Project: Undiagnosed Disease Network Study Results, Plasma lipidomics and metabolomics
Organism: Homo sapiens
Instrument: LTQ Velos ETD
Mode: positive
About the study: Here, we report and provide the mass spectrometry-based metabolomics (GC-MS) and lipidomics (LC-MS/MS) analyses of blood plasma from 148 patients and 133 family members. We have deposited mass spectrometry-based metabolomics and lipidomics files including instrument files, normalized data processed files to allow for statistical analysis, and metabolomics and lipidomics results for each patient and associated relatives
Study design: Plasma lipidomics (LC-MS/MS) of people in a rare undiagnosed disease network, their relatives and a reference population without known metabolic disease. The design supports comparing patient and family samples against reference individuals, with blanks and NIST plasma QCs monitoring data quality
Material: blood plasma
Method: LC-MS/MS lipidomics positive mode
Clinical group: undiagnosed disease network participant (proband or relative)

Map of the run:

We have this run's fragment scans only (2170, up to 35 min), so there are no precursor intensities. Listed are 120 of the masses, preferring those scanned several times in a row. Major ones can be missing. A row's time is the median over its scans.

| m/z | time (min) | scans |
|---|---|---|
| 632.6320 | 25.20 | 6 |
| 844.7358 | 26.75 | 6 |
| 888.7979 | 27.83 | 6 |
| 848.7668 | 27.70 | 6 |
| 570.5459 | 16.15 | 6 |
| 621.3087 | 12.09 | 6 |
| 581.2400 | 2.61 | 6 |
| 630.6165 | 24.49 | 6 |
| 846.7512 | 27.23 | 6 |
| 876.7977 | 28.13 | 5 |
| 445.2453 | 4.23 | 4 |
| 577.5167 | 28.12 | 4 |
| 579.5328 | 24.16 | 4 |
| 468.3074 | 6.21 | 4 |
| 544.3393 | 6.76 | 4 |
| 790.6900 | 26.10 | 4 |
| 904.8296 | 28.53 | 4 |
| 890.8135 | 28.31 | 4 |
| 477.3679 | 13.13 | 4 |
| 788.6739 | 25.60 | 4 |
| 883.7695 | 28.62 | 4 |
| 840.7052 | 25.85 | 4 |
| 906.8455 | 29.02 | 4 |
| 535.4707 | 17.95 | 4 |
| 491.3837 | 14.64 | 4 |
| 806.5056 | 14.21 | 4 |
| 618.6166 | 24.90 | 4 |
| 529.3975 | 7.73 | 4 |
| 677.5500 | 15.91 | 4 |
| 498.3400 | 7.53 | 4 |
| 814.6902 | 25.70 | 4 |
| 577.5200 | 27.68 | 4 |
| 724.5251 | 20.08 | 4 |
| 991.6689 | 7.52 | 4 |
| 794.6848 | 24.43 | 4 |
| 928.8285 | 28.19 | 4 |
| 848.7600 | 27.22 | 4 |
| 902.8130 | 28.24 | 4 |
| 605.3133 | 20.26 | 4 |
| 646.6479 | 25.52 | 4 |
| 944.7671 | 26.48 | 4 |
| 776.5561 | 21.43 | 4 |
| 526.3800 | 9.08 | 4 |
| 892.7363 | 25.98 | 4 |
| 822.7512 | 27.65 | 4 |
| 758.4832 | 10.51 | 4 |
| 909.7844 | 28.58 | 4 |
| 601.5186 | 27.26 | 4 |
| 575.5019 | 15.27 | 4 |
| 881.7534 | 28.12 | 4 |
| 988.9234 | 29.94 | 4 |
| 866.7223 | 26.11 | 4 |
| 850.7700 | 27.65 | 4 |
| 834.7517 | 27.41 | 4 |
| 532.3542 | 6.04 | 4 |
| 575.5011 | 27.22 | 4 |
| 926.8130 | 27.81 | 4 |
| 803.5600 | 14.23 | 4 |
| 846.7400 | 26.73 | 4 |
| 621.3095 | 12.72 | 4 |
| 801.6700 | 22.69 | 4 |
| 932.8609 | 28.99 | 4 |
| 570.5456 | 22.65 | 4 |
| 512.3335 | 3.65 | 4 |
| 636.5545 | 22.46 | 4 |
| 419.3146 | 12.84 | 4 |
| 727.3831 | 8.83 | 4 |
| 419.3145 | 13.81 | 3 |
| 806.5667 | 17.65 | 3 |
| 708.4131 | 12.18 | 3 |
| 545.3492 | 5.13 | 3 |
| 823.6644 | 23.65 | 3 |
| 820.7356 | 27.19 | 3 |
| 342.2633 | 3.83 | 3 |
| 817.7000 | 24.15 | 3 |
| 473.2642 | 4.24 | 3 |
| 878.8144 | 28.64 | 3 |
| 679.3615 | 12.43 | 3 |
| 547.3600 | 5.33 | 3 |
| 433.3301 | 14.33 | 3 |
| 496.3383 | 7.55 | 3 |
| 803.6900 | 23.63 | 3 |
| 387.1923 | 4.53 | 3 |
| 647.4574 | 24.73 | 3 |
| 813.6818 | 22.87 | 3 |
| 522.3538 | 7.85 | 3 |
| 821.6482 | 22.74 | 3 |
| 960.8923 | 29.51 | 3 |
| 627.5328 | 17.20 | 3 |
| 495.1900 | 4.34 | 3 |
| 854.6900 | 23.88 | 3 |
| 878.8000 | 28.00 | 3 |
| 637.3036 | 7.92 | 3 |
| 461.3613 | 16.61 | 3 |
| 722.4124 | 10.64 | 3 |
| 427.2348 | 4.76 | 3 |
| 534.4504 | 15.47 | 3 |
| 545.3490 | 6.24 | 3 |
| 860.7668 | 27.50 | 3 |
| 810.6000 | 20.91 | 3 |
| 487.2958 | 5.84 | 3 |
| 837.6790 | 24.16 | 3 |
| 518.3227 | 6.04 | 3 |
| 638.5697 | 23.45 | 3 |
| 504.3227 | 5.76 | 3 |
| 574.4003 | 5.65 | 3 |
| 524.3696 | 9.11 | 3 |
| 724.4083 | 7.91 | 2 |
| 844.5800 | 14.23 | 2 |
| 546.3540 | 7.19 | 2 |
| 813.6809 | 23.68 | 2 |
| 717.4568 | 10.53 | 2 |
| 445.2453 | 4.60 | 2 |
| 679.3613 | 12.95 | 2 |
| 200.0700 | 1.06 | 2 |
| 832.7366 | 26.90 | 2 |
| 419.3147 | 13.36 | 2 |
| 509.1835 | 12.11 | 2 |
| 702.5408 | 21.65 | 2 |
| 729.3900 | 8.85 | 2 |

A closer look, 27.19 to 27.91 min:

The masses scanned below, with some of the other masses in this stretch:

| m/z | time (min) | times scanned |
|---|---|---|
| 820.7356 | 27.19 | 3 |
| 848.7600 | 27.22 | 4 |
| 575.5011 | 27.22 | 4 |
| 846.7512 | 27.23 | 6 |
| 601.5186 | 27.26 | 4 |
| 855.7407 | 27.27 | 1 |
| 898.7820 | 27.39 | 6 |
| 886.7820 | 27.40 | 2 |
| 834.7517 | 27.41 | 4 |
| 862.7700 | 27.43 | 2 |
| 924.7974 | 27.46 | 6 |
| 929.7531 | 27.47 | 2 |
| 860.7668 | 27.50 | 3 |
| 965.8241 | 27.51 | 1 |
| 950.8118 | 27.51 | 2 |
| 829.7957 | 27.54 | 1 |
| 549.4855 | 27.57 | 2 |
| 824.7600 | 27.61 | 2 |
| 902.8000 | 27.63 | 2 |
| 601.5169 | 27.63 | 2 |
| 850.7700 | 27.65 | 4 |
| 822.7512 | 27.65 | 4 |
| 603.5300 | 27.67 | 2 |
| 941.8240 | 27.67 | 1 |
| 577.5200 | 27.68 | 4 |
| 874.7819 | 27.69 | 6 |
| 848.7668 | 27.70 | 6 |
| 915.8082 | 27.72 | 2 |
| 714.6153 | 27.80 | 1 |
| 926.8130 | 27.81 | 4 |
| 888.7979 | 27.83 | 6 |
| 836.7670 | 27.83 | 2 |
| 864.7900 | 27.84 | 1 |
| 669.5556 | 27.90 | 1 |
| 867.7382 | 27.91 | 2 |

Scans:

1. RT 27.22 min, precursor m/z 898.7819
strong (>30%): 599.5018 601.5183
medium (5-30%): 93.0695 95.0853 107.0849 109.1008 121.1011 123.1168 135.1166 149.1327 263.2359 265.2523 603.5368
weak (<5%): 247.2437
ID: [M+NH4]+ of TG 54:5, C57H100O6 (rule-based lipid annotation). Sum composition; the individual chains are not resolved.

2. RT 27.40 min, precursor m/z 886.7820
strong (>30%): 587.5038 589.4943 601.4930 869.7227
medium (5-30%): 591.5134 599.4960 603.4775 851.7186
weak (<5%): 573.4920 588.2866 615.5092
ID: The ion is C56H104NO6+. A better scan would help confirm this. Much of the strong signal is not assigned to this ion.

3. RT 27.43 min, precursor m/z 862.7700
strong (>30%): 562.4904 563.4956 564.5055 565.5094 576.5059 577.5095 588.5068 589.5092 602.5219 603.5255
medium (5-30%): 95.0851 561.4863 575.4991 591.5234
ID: Best ion formula, uncertain: C54H102NO6+. What was isolated is the M+2 isotope of that ion.

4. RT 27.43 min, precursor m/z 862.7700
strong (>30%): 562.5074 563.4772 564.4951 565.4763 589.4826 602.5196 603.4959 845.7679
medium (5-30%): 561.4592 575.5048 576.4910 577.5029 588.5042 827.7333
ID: Best ion formula, uncertain: C54H102NO6+. What was isolated is the M+2 isotope of that ion.

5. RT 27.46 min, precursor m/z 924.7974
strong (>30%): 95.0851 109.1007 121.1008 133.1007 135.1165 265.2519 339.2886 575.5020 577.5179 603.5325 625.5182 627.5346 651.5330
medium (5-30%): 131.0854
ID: Lipid: TG 56:6 (C59H102O6, [M+NH4]+).

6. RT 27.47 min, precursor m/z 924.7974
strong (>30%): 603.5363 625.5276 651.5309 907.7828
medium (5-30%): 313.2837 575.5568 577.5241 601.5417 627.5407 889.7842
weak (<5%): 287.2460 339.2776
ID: The ion is C59H106NO6+. (p = 0.98) Class: Glycerolipids. A better scan would help confirm this.

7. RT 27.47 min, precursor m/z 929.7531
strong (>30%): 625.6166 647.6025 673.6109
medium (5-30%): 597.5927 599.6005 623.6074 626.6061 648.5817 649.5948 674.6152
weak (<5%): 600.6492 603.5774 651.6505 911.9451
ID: Elutes with scan 5, and together they fit one molecule, C59H102O6, as [M+NH4]+ there and [M+Na]+ here. So this ion is probably C59H102NaO6+.

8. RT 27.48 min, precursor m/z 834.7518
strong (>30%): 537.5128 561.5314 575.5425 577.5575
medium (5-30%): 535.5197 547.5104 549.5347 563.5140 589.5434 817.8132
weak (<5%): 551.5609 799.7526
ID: The ion is C52H100NO6+. A better scan would help confirm this.

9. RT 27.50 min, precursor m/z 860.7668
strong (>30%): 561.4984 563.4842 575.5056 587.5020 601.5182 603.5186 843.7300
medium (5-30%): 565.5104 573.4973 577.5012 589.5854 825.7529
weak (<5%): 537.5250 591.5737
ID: The ion is C54H102NO6+.

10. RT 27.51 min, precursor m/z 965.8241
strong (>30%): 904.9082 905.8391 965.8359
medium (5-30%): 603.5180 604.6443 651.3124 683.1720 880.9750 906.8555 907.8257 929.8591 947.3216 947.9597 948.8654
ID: Best ion formula, uncertain: C61H109N2O6+. Another ion of the same compound would help confirm this.

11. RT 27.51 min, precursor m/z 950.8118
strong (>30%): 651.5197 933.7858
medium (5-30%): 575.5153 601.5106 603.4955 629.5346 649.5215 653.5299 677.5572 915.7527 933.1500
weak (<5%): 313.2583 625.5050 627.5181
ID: Best ion formula, uncertain: C61H108NO6+. (p = 0.90) Class: Glycerolipids.

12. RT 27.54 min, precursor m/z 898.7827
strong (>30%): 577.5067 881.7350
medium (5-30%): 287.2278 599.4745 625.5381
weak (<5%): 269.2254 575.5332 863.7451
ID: Best ion formula, uncertain: C57H104NO6+. (p = 0.64)

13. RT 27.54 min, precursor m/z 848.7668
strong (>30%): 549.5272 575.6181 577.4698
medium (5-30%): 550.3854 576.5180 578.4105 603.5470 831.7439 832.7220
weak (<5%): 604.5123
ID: Best ion formula, uncertain: C53H102NO6+. A better scan would help confirm this.

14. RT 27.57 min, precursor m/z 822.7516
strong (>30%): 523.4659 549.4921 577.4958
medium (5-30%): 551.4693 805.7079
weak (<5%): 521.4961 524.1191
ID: The ion is C51H100NO6+. Much of the strong signal is not assigned to this ion.

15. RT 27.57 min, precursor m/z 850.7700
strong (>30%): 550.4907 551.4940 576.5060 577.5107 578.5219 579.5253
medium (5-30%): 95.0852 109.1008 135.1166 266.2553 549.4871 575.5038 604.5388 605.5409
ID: Best ion formula, uncertain: C53H102NO6+. What was isolated is the M+2 isotope of that ion.

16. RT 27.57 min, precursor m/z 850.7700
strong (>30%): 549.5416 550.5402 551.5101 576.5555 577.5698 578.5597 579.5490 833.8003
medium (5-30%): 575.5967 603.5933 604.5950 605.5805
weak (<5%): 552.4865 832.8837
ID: Best ion formula, uncertain: C53H102NO6+. What was isolated is the M+2 isotope of that ion.

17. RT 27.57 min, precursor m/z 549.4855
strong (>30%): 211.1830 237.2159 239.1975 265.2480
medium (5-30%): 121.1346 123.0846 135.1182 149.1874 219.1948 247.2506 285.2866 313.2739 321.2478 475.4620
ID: The ion is C35H65O4+. A better scan would help confirm this.

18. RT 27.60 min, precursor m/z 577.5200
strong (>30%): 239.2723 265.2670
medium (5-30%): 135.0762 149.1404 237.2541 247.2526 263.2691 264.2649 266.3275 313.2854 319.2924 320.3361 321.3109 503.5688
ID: The ion is C37H69O4+. A better scan would help confirm this.

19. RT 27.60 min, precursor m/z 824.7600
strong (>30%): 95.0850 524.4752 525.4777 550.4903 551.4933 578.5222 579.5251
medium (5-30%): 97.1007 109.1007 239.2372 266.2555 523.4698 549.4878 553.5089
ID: Best ion formula, uncertain: C51H100NO6+. What was isolated is the M+2 isotope of that ion.

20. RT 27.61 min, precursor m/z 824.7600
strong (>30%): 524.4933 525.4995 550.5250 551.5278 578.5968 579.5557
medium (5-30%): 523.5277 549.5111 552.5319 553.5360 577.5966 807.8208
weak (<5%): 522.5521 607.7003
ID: Best ion formula, uncertain: C51H100NO6+. What was isolated is the M+2 isotope of that ion.

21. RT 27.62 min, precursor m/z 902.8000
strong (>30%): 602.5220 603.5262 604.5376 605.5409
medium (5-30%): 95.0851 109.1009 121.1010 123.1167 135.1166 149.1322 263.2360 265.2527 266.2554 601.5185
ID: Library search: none. No formula scored well. Fragments with one fitting formula: 149.1322 C11H17+, 135.1166 C10H15+, 121.1010 C9H13+, 109.1009 C8H13+, 95.0851 C7H11+.

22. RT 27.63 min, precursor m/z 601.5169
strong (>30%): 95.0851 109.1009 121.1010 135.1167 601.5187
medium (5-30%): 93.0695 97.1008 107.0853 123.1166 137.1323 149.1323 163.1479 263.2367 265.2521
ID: Best ion formula, uncertain: C39H69O4+. (p = 0.85)

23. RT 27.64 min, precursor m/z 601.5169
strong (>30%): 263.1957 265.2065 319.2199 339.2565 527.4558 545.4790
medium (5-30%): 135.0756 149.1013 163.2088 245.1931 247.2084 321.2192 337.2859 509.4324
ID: Best ion formula, uncertain: C39H69O4+. A better scan would help confirm this. Much of the strong signal is not assigned to this ion.

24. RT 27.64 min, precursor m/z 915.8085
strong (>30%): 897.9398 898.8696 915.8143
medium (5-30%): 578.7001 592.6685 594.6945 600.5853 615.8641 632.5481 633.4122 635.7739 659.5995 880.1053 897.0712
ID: Best ion formula, uncertain: C57H107N2O6+. Another ion of the same compound would help confirm this. Much of the strong signal is not assigned to this ion.

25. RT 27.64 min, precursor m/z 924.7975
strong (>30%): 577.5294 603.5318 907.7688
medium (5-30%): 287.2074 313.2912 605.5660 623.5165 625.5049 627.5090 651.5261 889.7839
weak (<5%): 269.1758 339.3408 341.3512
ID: The ion is C59H106NO6+.

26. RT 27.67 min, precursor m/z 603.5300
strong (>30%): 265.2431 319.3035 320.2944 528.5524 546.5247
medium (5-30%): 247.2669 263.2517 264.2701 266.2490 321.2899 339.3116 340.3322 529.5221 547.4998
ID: Best ion formula, uncertain: C39H71O4+. A better scan would help confirm this. Much of the strong signal is not assigned to this ion.

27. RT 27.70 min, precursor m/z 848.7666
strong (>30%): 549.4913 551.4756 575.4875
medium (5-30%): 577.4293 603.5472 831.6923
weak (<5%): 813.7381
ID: Best ion formula, uncertain: C53H102NO6+. A better scan would help confirm this.

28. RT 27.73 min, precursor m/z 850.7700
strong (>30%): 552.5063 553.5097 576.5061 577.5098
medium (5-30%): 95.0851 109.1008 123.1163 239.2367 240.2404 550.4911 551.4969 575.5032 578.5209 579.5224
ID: Best ion formula, uncertain: C53H102NO6+. What was isolated is the M+2 isotope of that ion.

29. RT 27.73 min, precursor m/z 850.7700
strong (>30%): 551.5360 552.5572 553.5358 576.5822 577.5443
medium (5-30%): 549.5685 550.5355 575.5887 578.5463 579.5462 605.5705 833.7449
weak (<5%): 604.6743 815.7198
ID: Best ion formula, uncertain: C53H102NO6+. What was isolated is the M+2 isotope of that ion.

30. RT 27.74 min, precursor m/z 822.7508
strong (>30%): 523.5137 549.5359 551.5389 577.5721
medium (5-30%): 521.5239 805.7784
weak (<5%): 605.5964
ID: Best ion formula, uncertain: C51H100NO6+. A better scan would help confirm this.

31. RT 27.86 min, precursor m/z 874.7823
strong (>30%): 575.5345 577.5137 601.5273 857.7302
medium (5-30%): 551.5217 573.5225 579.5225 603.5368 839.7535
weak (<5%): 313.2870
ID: The ion is C55H104NO6+.

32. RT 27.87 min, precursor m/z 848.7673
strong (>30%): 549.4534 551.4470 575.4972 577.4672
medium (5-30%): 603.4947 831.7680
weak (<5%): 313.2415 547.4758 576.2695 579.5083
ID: Best ion formula, uncertain: C53H102NO6+. A better scan would help confirm this. Much of the strong signal is not assigned to this ion.

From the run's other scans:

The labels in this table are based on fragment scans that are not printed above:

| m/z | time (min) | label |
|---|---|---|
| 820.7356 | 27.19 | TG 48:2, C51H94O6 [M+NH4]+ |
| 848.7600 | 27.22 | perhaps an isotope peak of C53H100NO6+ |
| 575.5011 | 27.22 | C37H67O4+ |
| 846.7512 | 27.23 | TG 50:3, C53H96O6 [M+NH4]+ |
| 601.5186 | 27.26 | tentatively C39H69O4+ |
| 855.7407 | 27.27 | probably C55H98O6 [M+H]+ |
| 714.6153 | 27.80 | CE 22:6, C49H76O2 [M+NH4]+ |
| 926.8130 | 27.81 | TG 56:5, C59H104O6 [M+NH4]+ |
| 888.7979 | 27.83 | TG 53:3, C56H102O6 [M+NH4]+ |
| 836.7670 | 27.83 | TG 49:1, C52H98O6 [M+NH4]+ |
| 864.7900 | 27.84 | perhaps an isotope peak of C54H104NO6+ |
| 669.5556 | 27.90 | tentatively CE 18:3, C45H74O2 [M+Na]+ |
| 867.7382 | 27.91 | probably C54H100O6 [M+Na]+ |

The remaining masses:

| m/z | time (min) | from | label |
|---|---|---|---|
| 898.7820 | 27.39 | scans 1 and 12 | TG 54:5, C57H100O6 [M+NH4]+ |
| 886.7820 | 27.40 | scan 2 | probably C56H104NO6+ (the spectrum may be mixed) |
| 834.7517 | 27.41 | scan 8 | probably C52H100NO6+ |
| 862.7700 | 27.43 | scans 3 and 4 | perhaps an isotope peak of C54H102NO6+ |
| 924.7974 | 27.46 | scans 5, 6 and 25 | TG 56:6, C59H102O6 [M+NH4]+ |
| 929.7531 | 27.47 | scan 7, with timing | probably [M+Na]+ of the molecule that gives 924.7974 (TG 56:6) |
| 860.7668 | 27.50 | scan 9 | probably C54H102NO6+ |
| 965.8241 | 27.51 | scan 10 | tentatively C61H109N2O6+ |
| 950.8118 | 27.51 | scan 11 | tentatively C61H108NO6+ |
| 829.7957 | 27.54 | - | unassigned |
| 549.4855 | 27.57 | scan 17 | probably C35H65O4+ |
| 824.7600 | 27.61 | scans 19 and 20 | perhaps an isotope peak of C51H100NO6+ |
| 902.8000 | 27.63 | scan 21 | unassigned |
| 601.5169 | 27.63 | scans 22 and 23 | tentatively C39H69O4+ |
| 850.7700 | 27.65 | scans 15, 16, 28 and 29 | perhaps an isotope peak of C53H102NO6+ |
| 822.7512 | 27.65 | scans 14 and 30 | probably C51H100NO6+ (the spectrum may be mixed) |
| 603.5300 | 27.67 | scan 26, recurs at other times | tentatively C39H71O4+ (the spectrum may be mixed) (perhaps background, or a peak's tail) |
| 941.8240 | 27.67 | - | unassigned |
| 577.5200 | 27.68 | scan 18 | probably C37H69O4+ |
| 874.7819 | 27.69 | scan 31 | probably C55H104NO6+ |
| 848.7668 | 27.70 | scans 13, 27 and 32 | tentatively C53H102NO6+ |
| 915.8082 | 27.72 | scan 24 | tentatively C57H107N2O6+ (the spectrum may be mixed) |

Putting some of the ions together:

- At 27.46 min, 2 masses probably come from one molecule, TG 56:6 (C59H102O6): 924.7974 [M+NH4]+ and 929.7531 [M+Na]+.